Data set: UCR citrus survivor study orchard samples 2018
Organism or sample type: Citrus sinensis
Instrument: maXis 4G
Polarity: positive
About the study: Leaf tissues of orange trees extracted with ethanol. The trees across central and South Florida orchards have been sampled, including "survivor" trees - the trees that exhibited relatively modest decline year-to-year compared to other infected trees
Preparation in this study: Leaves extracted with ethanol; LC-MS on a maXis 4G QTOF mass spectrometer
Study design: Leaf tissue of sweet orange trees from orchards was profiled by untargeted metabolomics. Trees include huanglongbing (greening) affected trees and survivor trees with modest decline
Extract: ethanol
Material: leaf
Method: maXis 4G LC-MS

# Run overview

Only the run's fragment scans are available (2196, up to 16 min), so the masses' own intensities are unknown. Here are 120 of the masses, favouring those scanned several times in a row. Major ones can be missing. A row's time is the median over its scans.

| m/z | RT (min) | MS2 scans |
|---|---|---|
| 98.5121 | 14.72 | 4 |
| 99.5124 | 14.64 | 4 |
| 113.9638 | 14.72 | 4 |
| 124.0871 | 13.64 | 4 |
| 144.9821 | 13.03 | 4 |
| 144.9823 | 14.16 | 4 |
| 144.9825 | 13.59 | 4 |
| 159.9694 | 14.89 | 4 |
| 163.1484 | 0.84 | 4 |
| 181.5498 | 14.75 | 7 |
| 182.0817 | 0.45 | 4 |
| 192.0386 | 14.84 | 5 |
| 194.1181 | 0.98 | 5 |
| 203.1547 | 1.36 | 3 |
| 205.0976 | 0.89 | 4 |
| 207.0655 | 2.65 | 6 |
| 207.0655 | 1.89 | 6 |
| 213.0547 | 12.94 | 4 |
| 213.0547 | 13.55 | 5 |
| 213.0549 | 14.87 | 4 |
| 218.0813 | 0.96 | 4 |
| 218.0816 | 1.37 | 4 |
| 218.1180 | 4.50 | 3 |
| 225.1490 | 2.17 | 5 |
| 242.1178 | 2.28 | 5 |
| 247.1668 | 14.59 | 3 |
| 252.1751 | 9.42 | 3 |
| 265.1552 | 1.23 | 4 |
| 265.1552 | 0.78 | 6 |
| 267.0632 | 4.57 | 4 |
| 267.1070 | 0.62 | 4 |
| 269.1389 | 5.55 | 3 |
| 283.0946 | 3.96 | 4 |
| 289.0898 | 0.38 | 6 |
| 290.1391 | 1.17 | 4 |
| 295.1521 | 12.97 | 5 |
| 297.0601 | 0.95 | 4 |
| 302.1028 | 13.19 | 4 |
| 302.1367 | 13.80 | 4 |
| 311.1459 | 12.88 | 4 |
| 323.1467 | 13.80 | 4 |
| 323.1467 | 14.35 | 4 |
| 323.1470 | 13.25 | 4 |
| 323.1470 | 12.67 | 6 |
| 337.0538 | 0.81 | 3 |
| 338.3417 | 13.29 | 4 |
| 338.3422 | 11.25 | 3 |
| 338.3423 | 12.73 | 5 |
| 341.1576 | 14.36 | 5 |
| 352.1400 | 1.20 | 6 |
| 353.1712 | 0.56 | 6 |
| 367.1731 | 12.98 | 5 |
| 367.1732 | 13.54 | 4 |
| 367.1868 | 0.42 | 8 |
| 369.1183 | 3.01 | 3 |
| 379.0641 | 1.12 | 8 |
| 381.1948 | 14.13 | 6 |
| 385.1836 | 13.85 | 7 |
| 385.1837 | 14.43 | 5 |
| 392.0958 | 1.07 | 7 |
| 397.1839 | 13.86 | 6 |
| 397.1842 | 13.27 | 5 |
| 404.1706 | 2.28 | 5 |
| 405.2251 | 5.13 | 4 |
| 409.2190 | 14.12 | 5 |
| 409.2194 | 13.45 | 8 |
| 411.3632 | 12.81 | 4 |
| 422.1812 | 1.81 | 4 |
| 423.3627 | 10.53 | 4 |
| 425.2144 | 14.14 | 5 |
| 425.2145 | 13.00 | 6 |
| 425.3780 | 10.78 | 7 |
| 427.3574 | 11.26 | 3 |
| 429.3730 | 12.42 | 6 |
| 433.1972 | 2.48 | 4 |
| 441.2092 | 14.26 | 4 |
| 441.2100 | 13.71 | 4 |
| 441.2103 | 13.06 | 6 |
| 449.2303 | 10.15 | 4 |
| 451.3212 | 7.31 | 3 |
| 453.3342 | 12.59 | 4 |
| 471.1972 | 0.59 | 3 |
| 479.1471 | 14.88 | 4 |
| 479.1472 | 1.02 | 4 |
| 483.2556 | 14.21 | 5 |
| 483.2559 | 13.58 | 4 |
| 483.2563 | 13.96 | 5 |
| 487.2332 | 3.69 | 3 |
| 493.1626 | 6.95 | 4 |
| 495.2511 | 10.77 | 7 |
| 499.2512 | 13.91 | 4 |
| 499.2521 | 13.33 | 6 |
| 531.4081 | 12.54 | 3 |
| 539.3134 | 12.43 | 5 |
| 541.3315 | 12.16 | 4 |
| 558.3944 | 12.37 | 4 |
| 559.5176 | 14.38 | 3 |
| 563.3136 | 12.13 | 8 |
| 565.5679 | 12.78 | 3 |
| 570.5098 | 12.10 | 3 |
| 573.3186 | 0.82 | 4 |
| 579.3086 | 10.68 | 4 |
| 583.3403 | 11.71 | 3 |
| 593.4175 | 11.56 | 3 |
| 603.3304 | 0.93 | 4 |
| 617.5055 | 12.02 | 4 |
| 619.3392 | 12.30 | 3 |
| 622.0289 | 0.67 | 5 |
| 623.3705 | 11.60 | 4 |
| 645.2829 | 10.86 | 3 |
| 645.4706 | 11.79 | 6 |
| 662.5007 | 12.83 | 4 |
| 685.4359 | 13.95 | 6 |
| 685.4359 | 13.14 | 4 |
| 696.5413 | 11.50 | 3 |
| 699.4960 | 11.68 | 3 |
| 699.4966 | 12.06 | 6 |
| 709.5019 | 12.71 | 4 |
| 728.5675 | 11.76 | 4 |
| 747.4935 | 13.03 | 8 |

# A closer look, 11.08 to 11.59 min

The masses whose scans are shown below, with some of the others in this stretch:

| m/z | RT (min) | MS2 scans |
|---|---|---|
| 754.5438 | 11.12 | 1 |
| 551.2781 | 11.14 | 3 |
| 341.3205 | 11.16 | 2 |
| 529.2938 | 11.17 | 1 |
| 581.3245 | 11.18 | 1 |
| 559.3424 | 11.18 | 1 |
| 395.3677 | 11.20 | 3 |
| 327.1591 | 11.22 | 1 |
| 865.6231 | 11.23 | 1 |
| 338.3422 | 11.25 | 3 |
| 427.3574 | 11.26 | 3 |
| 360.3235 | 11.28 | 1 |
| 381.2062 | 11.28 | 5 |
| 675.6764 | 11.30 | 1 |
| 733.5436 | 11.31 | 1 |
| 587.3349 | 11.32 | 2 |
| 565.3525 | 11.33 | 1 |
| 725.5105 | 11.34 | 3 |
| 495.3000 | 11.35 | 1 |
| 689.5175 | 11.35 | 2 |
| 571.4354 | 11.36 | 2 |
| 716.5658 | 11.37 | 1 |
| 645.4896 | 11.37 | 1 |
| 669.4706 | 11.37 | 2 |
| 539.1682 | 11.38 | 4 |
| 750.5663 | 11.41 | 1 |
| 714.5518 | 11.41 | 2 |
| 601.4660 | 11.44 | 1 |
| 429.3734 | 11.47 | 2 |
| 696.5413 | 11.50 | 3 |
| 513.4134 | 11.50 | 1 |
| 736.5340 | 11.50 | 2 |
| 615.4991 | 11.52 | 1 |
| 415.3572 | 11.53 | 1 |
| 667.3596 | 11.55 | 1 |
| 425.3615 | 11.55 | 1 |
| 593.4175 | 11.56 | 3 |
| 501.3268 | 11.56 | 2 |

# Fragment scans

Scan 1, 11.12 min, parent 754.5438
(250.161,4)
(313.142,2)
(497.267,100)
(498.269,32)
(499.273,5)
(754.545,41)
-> Ion formula probably C40H77NNaO10+. This scan alone may not settle the call. Some main peaks are unassigned, so the spectrum may be mixed.

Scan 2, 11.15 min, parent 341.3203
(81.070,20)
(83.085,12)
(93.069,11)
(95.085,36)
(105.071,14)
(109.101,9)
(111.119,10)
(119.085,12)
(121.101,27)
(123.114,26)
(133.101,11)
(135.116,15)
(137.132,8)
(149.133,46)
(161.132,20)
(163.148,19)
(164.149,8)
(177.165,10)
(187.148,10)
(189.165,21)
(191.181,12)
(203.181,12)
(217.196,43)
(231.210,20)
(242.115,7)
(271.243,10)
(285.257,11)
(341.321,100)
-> Ion formula C25H41+; adduct and structure open.
Peak assignments: 81.070: C6H9+ | 83.085: C6H11+ | 93.069: C7H9+ | 105.071: C8H9+ | 109.101: C8H13+ | 119.085: C9H11+ | 121.101: C9H13+ | 133.101: C10H13+ | 149.133: C11H17+ | 163.148: C12H19+ | 187.148: C14H19+ | 189.165: C14H21+ | 217.196: C16H25+ | 231.210: C17H27+ | 341.321: precursor

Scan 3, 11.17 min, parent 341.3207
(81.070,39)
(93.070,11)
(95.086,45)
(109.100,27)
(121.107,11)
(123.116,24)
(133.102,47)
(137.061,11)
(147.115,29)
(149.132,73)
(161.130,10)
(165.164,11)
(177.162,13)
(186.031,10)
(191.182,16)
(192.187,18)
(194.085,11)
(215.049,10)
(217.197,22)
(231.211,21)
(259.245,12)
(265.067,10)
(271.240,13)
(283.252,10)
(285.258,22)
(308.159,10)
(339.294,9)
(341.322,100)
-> Ion formula C25H41+; adduct and structure open.
Ranked candidates for C25H40 [M+H]+: subrutilene E, C=C1C2(C)CCCC13CC1(C)CCC4(C)CCC(C(C)C)C4C1C3C2: 0.11 | subrutilene D, CC(C)C1CCC2(C)CCC3(C)C=C4C(CC5(C)CCCC45C)C3C12: 0.04 | Clavaphyllene, C=C1CCC=C(C)CCC2C1CC2(C)CCC=C(C)CCC=C(C)C: 0.03 | not listed: 0.82
Peak assignments: 81.070: C6H9+ | 93.070: C7H9+ | 95.086: C7H11+ | 109.100: C8H13+ | 123.116: C9H15+ | 133.102: C10H13+ | 149.132: C11H17+ | 165.164: C12H21+ | 231.211: C17H27+ | 285.258: C21H33+ | 341.322: precursor

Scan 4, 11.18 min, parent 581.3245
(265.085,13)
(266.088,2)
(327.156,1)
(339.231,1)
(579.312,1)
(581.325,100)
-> Ion formula probably C36H46NaO5+.
Peak assignments: 265.085: C15H14NaO3+ | 339.231: C21H32NaO2+ | 581.325: precursor

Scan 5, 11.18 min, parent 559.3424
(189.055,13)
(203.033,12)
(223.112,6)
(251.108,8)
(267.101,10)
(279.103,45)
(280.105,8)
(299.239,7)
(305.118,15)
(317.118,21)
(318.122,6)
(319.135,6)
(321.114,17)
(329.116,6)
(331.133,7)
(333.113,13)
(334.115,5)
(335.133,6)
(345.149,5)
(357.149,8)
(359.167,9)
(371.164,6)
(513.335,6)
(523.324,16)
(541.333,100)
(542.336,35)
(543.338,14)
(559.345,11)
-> Ion formula probably C36H47O5+.
Peak assignments: 189.055: C11H9O3+ | 223.112: C16H15O+ | 251.108: C17H15O2+ | 267.101: C17H15O3+ | 279.103: C18H15O3+ | 305.118: C20H17O3+ | 317.118: C21H17O3+ | 321.114: C20H17O4+ | 329.116: C22H17O3+ | 331.133: C22H19O3+ | 333.113: C21H17O4+ | 345.149: C23H21O3+ | 357.149: C24H21O3+ | 371.164: C25H23O3+ | 513.335: C35H45O3+ | 541.333: C36H45O4+ | 559.345: precursor

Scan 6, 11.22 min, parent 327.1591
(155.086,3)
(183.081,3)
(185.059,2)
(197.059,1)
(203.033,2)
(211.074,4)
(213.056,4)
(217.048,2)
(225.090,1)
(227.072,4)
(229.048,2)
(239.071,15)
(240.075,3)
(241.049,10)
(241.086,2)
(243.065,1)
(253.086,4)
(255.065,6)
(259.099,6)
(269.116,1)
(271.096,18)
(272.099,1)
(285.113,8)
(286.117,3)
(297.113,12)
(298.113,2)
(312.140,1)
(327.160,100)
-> Likely formula C20H22O4 ([M+H]+, ion C20H23O4+).
Ranked candidates for C20H22O4 [M+H]+: Dentatin, C=CC(C)(C)c1c2c(c(OC)c3ccc(=O)oc13)C=CC(C)(C)O2: 0.29 | C=CC(C)(C)c1c(OC)c2c(c3ccc(=O)oc13)OC(C)(C)C=C2: 0.17 | not listed: 0.54
Peak assignments: 155.086: C12H11+ | 183.081: C13H11O+ | 203.033: C11H7O4+ | 239.071: C15H11O3+ | 241.049: C14H9O4+ | 241.086: C15H13O3+ | 243.065: C14H11O4+ | 253.086: C16H13O3+ | 255.065: C15H11O4+ | 271.096: C16H15O4+ | 285.113: C17H17O4+ | 297.113: C18H17O4+ | 327.160: precursor

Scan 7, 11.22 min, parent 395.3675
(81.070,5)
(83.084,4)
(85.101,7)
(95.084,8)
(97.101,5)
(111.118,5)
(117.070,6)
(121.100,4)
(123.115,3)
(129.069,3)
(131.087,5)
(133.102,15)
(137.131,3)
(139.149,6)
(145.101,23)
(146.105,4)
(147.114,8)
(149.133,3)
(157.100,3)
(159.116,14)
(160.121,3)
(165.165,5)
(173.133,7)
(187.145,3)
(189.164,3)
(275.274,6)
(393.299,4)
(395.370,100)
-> Ion formula probably C29H47+. This scan alone may not settle the call.

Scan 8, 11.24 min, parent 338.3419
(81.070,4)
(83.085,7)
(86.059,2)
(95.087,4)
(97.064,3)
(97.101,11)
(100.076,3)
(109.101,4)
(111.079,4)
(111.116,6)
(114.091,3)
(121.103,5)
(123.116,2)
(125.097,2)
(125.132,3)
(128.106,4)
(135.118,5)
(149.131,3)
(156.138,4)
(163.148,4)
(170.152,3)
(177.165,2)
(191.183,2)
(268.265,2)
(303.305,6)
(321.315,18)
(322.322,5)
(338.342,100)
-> Likely formula C22H43NO ([M+H]+, ion C22H44NO+). Class: Fatty Acyls.
Peak assignments: 81.070: C6H9+ | 83.085: C6H11+ | 86.059: C4H8NO+ | 97.101: C7H13+ | 100.076: C5H10NO+ | 109.101: C8H13+ | 114.091: C6H12NO+ | 125.097: C8H13O+ | 125.132: C9H17+ | 156.138: C9H18NO+ | 163.148: C12H19+ | 268.265: C17H34NO+ | 303.305: C22H39+ | 321.315: C22H41O+ | 338.342: precursor

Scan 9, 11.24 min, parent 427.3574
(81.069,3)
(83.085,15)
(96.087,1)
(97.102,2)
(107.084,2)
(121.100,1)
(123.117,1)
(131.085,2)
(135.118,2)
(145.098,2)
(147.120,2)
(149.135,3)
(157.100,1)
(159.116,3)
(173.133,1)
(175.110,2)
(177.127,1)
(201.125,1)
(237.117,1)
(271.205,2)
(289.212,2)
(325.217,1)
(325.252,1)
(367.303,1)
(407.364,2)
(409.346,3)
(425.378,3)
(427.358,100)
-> Ion formula C29H47O2+; adduct and structure open.
Ranked candidates for C29H46O2 [M+H]+: 7-Oxostigmasterol, CCC(C=CC(C)C1CCC2C3C(=O)C=C4CC(O)CCC4(C)C3CCC12C)C(C)C: 0.06 | CC1(C)CCC2(C)CCC3=C(C(=O)CC4C3(C)CCC3C(C)(C)C(O)CCC43C)C2C1: 0.04 | CCC(C)=C(C)CCC(C)C1CCC2C3C(=O)C=C4CC(O)CCC4(C)C3CCC12C: 0.03 | not listed: 0.87
Peak assignments: 81.069: C6H9+ | 83.085: C6H11+ | 97.102: C7H13+ | 123.117: C9H15+ | 131.085: C10H11+ | 173.133: C13H17+ | 177.127: C12H17O+ | 409.346: C29H45O+ | 427.358: precursor

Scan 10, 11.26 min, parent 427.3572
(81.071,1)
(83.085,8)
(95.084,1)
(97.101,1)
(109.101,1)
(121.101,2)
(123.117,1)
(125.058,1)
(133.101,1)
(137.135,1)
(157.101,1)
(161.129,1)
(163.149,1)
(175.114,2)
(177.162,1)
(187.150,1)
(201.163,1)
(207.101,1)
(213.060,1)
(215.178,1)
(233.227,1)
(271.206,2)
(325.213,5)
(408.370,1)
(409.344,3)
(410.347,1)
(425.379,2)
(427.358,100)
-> Ion formula C29H47O2+; adduct and structure open.

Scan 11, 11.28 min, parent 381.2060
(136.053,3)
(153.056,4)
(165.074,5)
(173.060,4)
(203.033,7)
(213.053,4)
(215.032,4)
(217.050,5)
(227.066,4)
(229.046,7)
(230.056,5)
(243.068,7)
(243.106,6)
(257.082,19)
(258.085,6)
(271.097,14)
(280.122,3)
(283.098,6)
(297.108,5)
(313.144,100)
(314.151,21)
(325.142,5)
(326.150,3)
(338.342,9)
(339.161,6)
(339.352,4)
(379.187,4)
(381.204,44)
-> Likely formula C24H28O4 ([M+H]+, ion C24H29O4+).
Ranked candidates for C24H28O4 [M+H]+: Ponfolin, C=CC(C)(C)Oc1c2c(c(C(C)(C)C=C)c3oc(=O)ccc13)OC(C)(C)C=C2: 0.48 | Clausarin, C=CC(C)(C)c1cc2c(O)c3c(c(C(C)(C)C=C)c2oc1=O)OC(C)(C)C=C3: 0.06 | not listed: 0.46
Peak assignments: 173.060: C11H9O2+ | 217.050: C12H9O4+ | 271.097: C16H15O4+ | 283.098: C17H15O4+ | 313.144: C19H21O4+ | 314.151: C19H22O4+• | 381.204: precursor

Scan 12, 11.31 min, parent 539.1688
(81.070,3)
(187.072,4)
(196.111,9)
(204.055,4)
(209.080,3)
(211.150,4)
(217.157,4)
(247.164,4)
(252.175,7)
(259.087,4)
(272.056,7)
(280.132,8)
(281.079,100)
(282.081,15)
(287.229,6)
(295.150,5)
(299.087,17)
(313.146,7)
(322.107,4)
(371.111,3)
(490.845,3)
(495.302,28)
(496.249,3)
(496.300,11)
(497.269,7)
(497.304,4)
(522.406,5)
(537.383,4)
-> Ion formula C30H28NaO8+; adduct and structure open.
Peak assignments: 281.079: C15H14NaO4+

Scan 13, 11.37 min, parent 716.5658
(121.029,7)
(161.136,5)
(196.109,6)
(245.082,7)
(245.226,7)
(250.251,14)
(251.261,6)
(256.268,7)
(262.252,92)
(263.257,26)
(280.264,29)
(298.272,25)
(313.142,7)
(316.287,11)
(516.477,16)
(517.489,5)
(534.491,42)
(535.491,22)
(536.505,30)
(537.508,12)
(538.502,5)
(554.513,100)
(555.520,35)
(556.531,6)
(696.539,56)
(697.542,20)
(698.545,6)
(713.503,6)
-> Likely formula C40H77NO9 ([M+H]+, ion C40H78NO9+).
Peak assignments: 121.029: C7H5O2+ | 245.082: C14H13O4+ | 245.226: C18H29+ | 262.252: C18H32N+ | 280.264: C18H34NO+ | 534.491: C34H64NO3+ | 536.505: C34H66NO3+ | 554.513: C34H68NO4+ | 556.531: C34H70NO4+

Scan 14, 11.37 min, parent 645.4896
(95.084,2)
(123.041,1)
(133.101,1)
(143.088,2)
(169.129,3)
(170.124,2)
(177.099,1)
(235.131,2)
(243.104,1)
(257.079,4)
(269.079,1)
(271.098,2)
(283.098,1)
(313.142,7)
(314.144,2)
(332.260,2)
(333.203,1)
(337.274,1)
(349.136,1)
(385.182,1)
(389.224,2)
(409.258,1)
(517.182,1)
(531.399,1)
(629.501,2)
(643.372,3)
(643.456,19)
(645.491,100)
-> Small ions: 133.101 C10H13+.

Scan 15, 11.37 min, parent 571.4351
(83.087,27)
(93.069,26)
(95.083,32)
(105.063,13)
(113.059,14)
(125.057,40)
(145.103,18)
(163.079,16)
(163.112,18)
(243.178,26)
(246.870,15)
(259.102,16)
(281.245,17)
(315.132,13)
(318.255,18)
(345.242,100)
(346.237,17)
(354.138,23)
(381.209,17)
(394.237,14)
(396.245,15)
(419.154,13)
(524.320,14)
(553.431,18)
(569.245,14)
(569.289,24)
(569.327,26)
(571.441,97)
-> Small ions: 163.112 C11H15O+.

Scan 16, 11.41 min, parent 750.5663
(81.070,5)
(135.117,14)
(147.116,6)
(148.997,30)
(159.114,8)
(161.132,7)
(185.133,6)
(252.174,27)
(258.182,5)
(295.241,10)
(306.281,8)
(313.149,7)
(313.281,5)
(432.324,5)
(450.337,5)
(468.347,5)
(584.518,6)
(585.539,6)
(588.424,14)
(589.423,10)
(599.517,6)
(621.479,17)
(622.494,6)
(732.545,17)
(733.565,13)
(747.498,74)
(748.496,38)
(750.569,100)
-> Small ions: 147.116 C11H15+, 135.117 C10H15+, 81.070 C6H9+.

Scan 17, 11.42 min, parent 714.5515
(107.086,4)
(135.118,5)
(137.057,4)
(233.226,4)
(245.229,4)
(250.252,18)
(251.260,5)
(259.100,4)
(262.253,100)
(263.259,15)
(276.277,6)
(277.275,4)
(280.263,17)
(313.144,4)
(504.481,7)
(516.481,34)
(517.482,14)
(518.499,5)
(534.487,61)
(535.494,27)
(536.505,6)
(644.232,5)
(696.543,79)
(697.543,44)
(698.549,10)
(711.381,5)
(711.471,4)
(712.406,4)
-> A weak lead: HexCer 34:2;O3, C40H75NO9, [M+H]+.

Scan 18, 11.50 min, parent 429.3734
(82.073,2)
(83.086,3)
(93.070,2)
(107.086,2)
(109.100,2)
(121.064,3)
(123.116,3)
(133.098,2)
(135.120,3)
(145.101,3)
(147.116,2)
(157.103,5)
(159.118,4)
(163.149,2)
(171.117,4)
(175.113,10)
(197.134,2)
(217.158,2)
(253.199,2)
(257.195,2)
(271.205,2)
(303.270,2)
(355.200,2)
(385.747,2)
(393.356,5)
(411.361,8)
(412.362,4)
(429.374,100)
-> Ion formula C29H49O2+; adduct and structure open.

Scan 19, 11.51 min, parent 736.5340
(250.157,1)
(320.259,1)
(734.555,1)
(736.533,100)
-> Ion formula C40H75NNaO9+; adduct and structure open. Class: Sphingolipids. This scan alone may not settle the call.
Peak assignments: 320.259: C20H34NO2+ | 736.533: precursor

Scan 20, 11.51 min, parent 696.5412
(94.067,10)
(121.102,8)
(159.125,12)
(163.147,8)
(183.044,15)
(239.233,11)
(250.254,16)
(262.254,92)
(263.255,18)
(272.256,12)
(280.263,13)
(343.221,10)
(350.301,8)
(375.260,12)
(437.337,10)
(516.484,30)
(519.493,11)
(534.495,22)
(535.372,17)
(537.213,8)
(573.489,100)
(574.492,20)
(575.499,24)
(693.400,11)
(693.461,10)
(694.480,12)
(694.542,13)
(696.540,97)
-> Likely formula C40H73NO8 ([M+H]+, ion C40H74NO8+). Class: Sphingolipids.
Peak assignments: 121.102: C9H13+ | 183.044: C12H7O2+ | 250.254: C17H32N+ | 262.254: C18H32N+ | 519.493: C38H63+ | 573.489: C37H65O4+ | 696.540: precursor

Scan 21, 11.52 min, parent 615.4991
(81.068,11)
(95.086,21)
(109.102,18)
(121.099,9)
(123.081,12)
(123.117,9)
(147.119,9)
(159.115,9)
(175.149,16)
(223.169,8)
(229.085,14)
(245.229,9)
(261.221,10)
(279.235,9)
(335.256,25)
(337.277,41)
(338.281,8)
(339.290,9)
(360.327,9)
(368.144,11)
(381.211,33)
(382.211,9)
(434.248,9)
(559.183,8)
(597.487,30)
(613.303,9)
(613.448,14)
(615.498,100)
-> Ion formula C39H67O5+; adduct and structure open.

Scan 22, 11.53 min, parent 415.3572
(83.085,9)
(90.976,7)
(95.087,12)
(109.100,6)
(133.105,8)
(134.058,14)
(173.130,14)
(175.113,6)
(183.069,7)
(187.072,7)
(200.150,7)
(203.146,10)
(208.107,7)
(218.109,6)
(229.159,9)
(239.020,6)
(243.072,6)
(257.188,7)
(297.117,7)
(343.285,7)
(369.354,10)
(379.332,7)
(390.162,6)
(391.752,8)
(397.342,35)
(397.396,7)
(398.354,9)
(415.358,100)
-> Ion formula probably C28H47O2+.

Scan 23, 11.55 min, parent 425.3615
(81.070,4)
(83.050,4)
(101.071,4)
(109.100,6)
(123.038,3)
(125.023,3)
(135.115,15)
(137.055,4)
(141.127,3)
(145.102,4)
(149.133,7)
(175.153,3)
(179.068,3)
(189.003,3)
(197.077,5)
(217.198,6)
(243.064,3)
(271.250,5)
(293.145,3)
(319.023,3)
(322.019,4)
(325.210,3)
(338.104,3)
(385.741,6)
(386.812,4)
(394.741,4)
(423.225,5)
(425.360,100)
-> Small ions: 149.133 C11H17+, 125.023 C6H5O3+, 101.071 C4H9N2O+, 81.070 C6H9+.

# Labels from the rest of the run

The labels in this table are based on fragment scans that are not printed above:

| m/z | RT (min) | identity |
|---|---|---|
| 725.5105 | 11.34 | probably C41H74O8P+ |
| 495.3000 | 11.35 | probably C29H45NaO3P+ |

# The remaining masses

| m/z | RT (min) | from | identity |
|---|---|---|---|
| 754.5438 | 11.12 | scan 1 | tentatively C40H77NNaO10+ (the spectrum may be mixed) |
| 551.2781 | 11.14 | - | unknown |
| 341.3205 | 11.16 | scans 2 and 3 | C25H41+ |
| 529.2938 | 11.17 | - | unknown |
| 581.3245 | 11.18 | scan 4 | tentatively C36H46NaO5+ |
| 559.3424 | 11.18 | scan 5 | tentatively C36H47O5+ |
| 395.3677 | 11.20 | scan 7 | tentatively C29H47+ |
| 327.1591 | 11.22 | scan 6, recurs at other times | probably C20H22O4 [M+H]+ (perhaps background, or a peak's tail) |
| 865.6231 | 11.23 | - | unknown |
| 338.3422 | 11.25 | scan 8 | probably C22H43NO [M+H]+ |
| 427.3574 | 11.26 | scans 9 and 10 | C29H47O2+ |
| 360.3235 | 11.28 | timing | probably [M+Na]+ of the molecule that gives 338.3422 (C22H43NO) |
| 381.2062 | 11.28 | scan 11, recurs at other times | probably C24H28O4 [M+H]+ (perhaps background, or a peak's tail) |
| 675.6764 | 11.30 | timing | probably [2M+H]+ of the molecule that gives 338.3422 (C22H43NO) |
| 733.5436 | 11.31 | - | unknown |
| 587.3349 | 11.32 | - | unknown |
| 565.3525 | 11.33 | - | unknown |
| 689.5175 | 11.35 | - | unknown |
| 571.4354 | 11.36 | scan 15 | unknown |
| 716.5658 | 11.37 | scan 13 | probably C40H77NO9 [M+H]+ |
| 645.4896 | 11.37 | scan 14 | unknown |
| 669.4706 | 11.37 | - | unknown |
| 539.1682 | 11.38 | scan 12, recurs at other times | C30H28NaO8+ (perhaps background, or a peak's tail) |
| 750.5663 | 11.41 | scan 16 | unknown |
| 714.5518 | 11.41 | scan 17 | tentatively HexCer 34:2;O3, C40H75NO9 [M+H]+ |
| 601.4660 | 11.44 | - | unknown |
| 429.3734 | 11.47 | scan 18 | probably C29H49O2+ |
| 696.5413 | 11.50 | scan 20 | probably C40H73NO8 [M+H]+ |
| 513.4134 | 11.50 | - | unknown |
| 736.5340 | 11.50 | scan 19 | probably C40H75NNaO9+ |
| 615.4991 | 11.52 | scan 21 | probably C39H67O5+ |
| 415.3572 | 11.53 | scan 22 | tentatively C28H47O2+ |
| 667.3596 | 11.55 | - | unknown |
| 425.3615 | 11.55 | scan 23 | unknown |
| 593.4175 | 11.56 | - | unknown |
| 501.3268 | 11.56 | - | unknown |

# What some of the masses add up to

- At 11.25 min, 3 masses probably come from one molecule, C22H43NO: 338.3422 [M+H]+, 360.3235 [M+Na]+ and 675.6764 [2M+H]+.